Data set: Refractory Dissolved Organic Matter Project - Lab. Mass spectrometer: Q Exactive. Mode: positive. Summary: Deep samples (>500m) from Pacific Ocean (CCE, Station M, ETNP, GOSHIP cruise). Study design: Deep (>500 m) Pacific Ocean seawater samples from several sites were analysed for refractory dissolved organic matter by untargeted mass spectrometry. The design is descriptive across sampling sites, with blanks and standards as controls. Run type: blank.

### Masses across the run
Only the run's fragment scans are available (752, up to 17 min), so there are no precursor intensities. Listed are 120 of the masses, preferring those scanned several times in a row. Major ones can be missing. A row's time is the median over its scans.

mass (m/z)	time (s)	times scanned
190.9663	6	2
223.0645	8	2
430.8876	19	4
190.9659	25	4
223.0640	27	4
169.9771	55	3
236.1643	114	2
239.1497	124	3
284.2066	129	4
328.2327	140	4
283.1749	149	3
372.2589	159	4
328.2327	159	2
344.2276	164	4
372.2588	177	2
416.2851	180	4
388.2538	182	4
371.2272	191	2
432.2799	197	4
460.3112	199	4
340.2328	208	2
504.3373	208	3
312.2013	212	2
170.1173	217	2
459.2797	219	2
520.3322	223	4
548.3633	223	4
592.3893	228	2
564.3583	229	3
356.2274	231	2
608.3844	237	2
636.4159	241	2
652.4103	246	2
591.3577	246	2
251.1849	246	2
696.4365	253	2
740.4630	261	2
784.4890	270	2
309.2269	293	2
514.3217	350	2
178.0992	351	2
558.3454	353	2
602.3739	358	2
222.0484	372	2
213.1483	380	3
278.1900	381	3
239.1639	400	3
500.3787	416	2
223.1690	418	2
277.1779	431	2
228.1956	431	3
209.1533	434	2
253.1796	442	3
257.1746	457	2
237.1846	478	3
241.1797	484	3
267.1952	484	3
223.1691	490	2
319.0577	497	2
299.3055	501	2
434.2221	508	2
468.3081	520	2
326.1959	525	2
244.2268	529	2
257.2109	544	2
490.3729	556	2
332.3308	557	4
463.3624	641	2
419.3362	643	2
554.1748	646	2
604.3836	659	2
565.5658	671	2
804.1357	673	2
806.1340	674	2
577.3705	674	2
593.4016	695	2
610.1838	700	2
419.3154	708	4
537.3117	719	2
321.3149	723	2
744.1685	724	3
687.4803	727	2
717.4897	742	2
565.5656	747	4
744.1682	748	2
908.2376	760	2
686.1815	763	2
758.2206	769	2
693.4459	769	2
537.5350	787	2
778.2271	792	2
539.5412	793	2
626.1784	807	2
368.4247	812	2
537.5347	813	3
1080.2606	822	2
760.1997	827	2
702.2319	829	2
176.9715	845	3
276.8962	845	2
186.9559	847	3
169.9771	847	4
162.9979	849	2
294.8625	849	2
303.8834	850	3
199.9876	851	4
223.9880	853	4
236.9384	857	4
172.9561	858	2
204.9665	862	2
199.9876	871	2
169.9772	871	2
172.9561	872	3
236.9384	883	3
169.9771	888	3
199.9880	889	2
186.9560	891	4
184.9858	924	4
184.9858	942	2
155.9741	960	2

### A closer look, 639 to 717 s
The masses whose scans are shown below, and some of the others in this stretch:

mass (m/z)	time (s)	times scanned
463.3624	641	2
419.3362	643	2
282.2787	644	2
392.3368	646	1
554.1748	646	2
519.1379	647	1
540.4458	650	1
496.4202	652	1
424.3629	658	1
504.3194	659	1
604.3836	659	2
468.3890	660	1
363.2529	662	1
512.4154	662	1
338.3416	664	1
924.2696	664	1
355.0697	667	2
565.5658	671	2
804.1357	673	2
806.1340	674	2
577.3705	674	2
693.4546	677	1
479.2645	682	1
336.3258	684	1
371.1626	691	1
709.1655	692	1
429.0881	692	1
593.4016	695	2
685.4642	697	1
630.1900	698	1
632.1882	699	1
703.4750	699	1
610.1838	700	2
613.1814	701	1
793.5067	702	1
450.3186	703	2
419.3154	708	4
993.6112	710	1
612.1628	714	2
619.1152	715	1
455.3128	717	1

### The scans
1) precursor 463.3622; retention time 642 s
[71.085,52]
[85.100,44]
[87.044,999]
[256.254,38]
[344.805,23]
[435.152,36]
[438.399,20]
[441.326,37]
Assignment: C25H51O7+; most likely C25H50O7 as [M+H]+. No structure assigned.
Assigned peaks: 71.085: C5H11+; 85.100: C6H13+; 87.044: C4H7O2+
Candidates for C25H50O7 [M+H]+, with the chance of each: 0.45 CCCCCCCCCCCCCOCCOCCOCCOCCOCCOC(C)=O; 0.55 something else

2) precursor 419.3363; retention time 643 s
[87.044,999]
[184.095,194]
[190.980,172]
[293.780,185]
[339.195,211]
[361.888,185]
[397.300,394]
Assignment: Ion formula probably C23H47O6+. A better scan would help confirm this.

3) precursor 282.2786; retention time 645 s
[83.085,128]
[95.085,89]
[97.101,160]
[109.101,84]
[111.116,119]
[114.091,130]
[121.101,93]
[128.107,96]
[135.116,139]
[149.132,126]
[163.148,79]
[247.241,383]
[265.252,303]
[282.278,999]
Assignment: Tentatively the lipid FA 18:1 amide (C18H35NO, [M+H]+).
Assigned peaks: 83.085: C6H11+; 95.085: C7H11+; 97.101: C7H13+; 109.101: C8H13+; 111.116: C8H15+; 114.091: C6H12NO+; 121.101: C9H13+; 128.107: C7H14NO+; 135.116: C10H15+; 149.132: C11H17+; 247.241: C18H31+ loss of H2O + NH3; 265.252: C18H33O+ loss of NH3; 282.278: C18H36NO+ precursor

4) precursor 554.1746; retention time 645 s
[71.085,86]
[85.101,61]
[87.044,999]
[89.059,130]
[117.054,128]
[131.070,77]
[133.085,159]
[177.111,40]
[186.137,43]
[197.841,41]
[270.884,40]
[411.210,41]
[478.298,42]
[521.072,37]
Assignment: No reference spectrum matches. No formula scored well. Small ions: 133.085 C6H13O3+, 131.070 C6H11O3+, 117.054 C5H9O3+, 89.059 C4H9O2+, 87.044 C4H7O2+, 85.101 C6H13+, 71.085 C5H11+. Possible markers: 133.085 (polyethylene glycol unit).

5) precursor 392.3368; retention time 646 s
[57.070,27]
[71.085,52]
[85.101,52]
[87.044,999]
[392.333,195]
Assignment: [M+NH4]+ of C21H42O5; a weak lead is 2-[2-(2-tridecoxyethoxy)ethoxy]ethyl acetate, CCCCCCCCCCCCCOCCOCCOCCOC(C)=O or something close to it.
Assigned peaks: 71.085: C5H11+; 85.101: C6H13+; 87.044: C4H7O2+; 392.333: C21H46NO5+ precursor

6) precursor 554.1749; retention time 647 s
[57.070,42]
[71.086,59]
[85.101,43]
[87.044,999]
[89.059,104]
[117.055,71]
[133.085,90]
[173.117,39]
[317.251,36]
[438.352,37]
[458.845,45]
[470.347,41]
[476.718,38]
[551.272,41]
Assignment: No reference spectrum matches. No formula scored well. Small ions: 133.085 C6H13O3+, 117.055 C5H9O3+, 89.059 C4H9O2+, 87.044 C4H7O2+, 71.086 C5H11+.

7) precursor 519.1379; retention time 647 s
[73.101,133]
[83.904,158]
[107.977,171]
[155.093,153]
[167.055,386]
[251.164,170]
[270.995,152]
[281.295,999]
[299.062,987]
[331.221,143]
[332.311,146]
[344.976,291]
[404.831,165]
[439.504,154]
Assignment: Likely siloxane background ion. A better scan would help confirm this.

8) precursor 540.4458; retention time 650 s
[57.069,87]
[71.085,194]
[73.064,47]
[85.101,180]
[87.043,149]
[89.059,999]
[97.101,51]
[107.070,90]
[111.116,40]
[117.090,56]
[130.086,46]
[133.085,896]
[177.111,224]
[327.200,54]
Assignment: [M+NH4]+ of C28H58O8; a weak lead is CCCCCCCCCCCCCCOCCOCCOCCOCCOCCOCCOCCO or something close to it. Likely class: Organooxygen compounds.
Assigned peaks: 57.069: C4H9+; 71.085: C5H11+; 73.064: C4H9O+; 85.101: C6H13+; 87.043: C4H7O2+; 97.101: C7H13+; 107.070: C4H11O3+; 111.116: C8H15+; 117.090: C6H13O2+; 327.200: C14H31O8+

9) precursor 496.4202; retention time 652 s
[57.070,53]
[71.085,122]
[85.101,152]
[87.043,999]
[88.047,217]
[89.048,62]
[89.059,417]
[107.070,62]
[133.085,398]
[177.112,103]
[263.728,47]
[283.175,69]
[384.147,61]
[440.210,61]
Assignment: C26H58NO7+; most likely C26H54O7 as [M+NH4]+. No structure assigned. Likely class: Organooxygen compounds.
Assigned peaks: 57.070: C4H9+; 71.085: C5H11+; 85.101: C6H13+; 87.043: C4H7O2+; 107.070: C4H11O3+; 283.175: C12H27O7+
Candidates for C26H54O7 [M+NH4]+, with the chance of each: 0.40 3,6,9,12,15,18-Hexaoxadotriacontan-1-ol, CCCCCCCCCCCCCCOCCOCCOCCOCCOCCOCCO; 0.60 something else

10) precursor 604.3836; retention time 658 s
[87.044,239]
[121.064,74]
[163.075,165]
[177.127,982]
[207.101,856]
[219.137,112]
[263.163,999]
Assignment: [M+NH4]+ of C34H50O8, probably Cc1cc(CCC(=O)OCCOCCOCCOC(=O)CCc2cc(C)c(O)c(C(C)(C)C)c2)cc(C(C)(C)C)c1O. Likely class: Benzene and substituted derivatives.
Assigned peaks: 87.044: C4H7O2+; 121.064: C8H9O+; 163.075: C10H11O2+; 177.127: C12H17O+; 207.101: C12H15O3+; 219.137: C14H19O2+; 263.163: C16H23O3+
Candidates for C34H50O8 [M+NH4]+, with the chance of each: 0.84 Cc1cc(CCC(=O)OCCOCCOCCOC(=O)CCc2cc(C)c(O)c(C(C)(C)C)c2)cc(C(C)(C)C)c1O; 0.16 something else

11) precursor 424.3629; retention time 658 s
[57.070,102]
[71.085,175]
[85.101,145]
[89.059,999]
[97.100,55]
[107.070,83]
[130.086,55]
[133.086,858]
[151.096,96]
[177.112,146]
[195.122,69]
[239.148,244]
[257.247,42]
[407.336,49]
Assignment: [M+NH4]+ of C22H46O6; a weak lead is Laureth-5, CCCCCCCCCCCCOCCOCCOCCOCCOCCO or something close to it.
Assigned peaks: 57.070: C4H9+; 71.085: C5H11+; 85.101: C6H13+; 97.100: C7H13+; 107.070: C4H11O3+; 151.096: C6H15O4+; 195.122: C8H19O5+; 239.148: C10H23O6+; 407.336: C22H47O6+ loss of NH3

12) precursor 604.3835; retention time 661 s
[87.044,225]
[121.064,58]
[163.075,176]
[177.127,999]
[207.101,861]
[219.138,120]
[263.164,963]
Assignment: [M+NH4]+ of C34H50O8, probably Cc1cc(CCC(=O)OCCOCCOCCOC(=O)CCc2cc(C)c(O)c(C(C)(C)C)c2)cc(C(C)(C)C)c1O.
Assigned peaks: 87.044: C4H7O2+; 121.064: C8H9O+; 163.075: C10H11O2+; 177.127: C12H17O+; 207.101: C12H15O3+; 219.138: C14H19O2+; 263.164: C16H23O3+
Candidates for C34H50O8 [M+NH4]+, with the chance of each: 0.84 Cc1cc(CCC(=O)OCCOCCOCCOC(=O)CCc2cc(C)c(O)c(C(C)(C)C)c2)cc(C(C)(C)C)c1O; 0.16 something else

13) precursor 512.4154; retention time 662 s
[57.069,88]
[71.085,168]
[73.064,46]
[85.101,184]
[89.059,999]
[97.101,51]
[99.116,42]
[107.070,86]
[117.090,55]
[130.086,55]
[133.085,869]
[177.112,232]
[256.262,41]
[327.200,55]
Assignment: Composition C26H58NO8+; not identified further. Likely class: Organooxygen compounds.
Assigned peaks: 57.069: C4H9+; 71.085: C5H11+; 73.064: C4H9O+; 85.101: C6H13+; 89.059: C4H9O2+; 97.101: C7H13+; 99.116: C7H15+; 107.070: C4H11O3+; 117.090: C6H13O2+; 133.085: C6H13O3+; 177.112: C8H17O4+; 256.262: C16H34NO+; 327.200: C14H31O8+

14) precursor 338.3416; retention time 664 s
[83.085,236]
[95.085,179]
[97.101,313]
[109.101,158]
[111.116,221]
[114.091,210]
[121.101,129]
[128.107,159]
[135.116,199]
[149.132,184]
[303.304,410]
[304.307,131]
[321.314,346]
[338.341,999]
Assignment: C22H44NO+; most likely C22H43NO as [M+H]+. No structure assigned.
Assigned peaks: 83.085: C6H11+; 95.085: C7H11+; 97.101: C7H13+; 109.101: C8H13+; 111.116: C8H15+; 114.091: C6H12NO+; 121.101: C9H13+; 128.107: C7H14NO+; 135.116: C10H15+; 149.132: C11H17+; 303.304: C22H39+ loss of H2O + NH3; 321.314: C22H41O+ loss of NH3; 338.341: C22H44NO+ precursor

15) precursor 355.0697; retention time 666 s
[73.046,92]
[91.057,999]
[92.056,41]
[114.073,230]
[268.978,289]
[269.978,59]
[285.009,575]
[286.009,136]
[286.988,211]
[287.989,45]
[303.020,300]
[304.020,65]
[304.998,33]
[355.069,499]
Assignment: Likely siloxane background ion.

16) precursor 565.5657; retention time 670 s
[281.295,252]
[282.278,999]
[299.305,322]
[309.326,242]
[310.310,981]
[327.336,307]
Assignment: Likely N-[2-(hexadecanoylamino)ethyl]octadecanamide, CCCCCCCCCCCCCCCCCC(=O)NCCNC(=O)CCCCCCCCCCCCCCC or a close isomer (C36H72N2O2, [M+H]+). Likely class: Fatty Acyls.
Assigned peaks: 281.295: C18H37N2+; 282.278: C18H36NO+; 299.305: C18H39N2O+; 309.326: C20H41N2+; 310.310: C20H40NO+; 327.336: C20H43N2O+

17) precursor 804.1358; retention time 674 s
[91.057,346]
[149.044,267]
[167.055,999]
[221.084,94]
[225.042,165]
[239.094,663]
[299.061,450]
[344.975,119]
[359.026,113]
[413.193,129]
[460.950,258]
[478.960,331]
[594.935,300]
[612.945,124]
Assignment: Likely siloxane background ion.

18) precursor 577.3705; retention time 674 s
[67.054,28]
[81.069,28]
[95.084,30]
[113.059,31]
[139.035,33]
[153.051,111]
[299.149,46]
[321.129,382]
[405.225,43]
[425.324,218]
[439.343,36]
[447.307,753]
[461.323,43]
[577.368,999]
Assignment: Ion formula probably C31H54NaO8+.
Assigned peaks: 113.059: C6H9O2+; 139.035: C5H8NaO3+; 153.051: C6H10NaO3+; 299.149: C15H23O6+; 321.129: C15H22NaO6+; 405.225: C21H34NaO6+; 425.324: C25H45O5+; 447.307: C25H44NaO5+; 461.323: C26H46NaO5+; 577.368: C31H54NaO8+ precursor

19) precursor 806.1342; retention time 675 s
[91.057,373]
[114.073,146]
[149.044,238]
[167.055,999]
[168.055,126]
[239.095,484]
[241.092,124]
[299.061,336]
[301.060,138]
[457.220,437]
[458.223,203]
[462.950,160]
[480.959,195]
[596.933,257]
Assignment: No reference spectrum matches. No formula scored well. Small ions: 168.055 C10H6N3+, 149.044 C5H9O5+.

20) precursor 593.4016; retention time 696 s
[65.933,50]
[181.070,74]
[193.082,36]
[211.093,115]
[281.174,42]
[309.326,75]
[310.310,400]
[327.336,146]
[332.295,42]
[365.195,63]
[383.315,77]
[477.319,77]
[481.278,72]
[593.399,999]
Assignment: Composition C32H58NaO8+; not identified further. A better scan would help confirm this.

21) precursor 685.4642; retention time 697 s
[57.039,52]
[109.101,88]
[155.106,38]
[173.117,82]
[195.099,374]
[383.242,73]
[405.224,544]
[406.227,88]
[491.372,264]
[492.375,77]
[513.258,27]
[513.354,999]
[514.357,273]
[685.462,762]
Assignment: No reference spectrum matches. No formula scored well. Small ions: 173.117 C9H17O3+, 109.101 C8H13+.

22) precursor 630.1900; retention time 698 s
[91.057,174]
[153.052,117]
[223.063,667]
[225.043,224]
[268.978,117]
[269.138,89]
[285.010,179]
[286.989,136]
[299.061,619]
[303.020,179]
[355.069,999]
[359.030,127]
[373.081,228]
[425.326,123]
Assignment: Likely siloxane background ion.

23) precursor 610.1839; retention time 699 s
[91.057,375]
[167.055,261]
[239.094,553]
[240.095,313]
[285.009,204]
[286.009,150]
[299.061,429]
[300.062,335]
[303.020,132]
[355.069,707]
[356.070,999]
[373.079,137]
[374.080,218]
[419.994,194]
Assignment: Likely siloxane background ion.

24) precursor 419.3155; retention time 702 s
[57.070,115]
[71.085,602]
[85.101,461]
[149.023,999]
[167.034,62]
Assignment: Level 4: C26H42O4 | [M+H]+.
Assigned peaks: 57.070: C4H9+; 71.085: C5H11+; 85.101: C6H13+; 149.023: C8H5O3+; 167.034: C8H7O4+

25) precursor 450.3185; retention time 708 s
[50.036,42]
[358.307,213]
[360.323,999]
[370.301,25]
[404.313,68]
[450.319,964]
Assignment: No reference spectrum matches. Formula candidates: C24H45NNaO5+ 0.13.

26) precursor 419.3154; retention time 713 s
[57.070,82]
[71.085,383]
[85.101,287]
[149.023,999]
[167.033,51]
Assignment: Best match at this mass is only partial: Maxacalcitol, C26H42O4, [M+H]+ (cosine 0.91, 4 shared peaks). Formula candidates: C26H43O4+ 0.90. Top candidate: [M+H]+ of C26H42O4. Assuming C26H43O4+: assigned product ions: 167.033 C8H7O4+, 149.023 C8H5O3+, 85.101 C6H13+, 71.085 C5H11+, 57.070 C4H9+.

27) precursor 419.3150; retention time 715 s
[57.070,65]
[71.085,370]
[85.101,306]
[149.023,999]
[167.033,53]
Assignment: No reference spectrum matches. Formula candidates: C26H43O4+ 0.88. Top candidate: [M+H]+ of C26H42O4. Assuming C26H43O4+: fragment formulas: 167.033 C8H7O4+, 149.023 C8H5O3+, 85.101 C6H13+, 71.085 C5H11+, 57.070 C4H9+.

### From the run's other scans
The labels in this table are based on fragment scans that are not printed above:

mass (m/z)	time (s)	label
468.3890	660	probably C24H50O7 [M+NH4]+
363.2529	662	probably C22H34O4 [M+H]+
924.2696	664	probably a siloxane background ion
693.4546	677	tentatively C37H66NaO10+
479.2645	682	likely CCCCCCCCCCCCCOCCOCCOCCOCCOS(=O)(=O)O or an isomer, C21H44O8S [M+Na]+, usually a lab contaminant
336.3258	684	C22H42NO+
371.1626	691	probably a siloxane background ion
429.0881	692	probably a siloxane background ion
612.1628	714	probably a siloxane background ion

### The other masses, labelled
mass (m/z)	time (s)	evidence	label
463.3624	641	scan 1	probably C25H50O7 [M+H]+
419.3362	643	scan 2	tentatively C23H47O6+
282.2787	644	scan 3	tentatively FA 18:1 amide, C18H35NO [M+H]+, usually a lab contaminant
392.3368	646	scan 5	tentatively 2-[2-(2-tridecoxyethoxy)ethoxy]ethyl acetate or an isomer, C21H42O5 [M+NH4]+, usually a lab contaminant
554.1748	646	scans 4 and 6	unassigned
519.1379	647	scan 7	probably a siloxane background ion
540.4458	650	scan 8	tentatively CCCCCCCCCCCCCCOCCOCCOCCOCCOCCOCCOCCO or an isomer, C28H58O8 [M+NH4]+, usually a lab contaminant
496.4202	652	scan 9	probably C26H54O7 [M+NH4]+
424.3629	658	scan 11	tentatively Laureth-5 or an isomer, C22H46O6 [M+NH4]+, usually a lab contaminant
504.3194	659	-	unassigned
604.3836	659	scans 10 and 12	likely Cc1cc(CCC(=O)OCCOCCOCCOC(=O)CCc2cc(C)c(O)c(C(C)(C)C)c2)cc(C(C)(C)C)c1O, C34H50O8 [M+NH4]+, usually a lab contaminant
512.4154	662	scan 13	C26H58NO8+
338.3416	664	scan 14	probably C22H43NO [M+H]+
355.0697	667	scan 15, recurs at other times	probably a siloxane background ion (perhaps background, or a peak's tail)
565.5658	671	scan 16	likely N-[2-(hexadecanoylamino)ethyl]octadecanamide or an isomer, C36H72N2O2 [M+H]+, usually a lab contaminant
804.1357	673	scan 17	probably a siloxane background ion
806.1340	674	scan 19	unassigned
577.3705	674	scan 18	tentatively C31H54NaO8+
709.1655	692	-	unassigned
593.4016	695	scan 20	probably C32H58NaO8+
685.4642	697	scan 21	unassigned
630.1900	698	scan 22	probably a siloxane background ion
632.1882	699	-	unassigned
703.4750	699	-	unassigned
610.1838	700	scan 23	probably a siloxane background ion
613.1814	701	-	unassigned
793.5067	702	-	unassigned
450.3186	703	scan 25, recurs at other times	unassigned (perhaps background, or a peak's tail)
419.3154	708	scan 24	probably C26H42O4 [M+H]+
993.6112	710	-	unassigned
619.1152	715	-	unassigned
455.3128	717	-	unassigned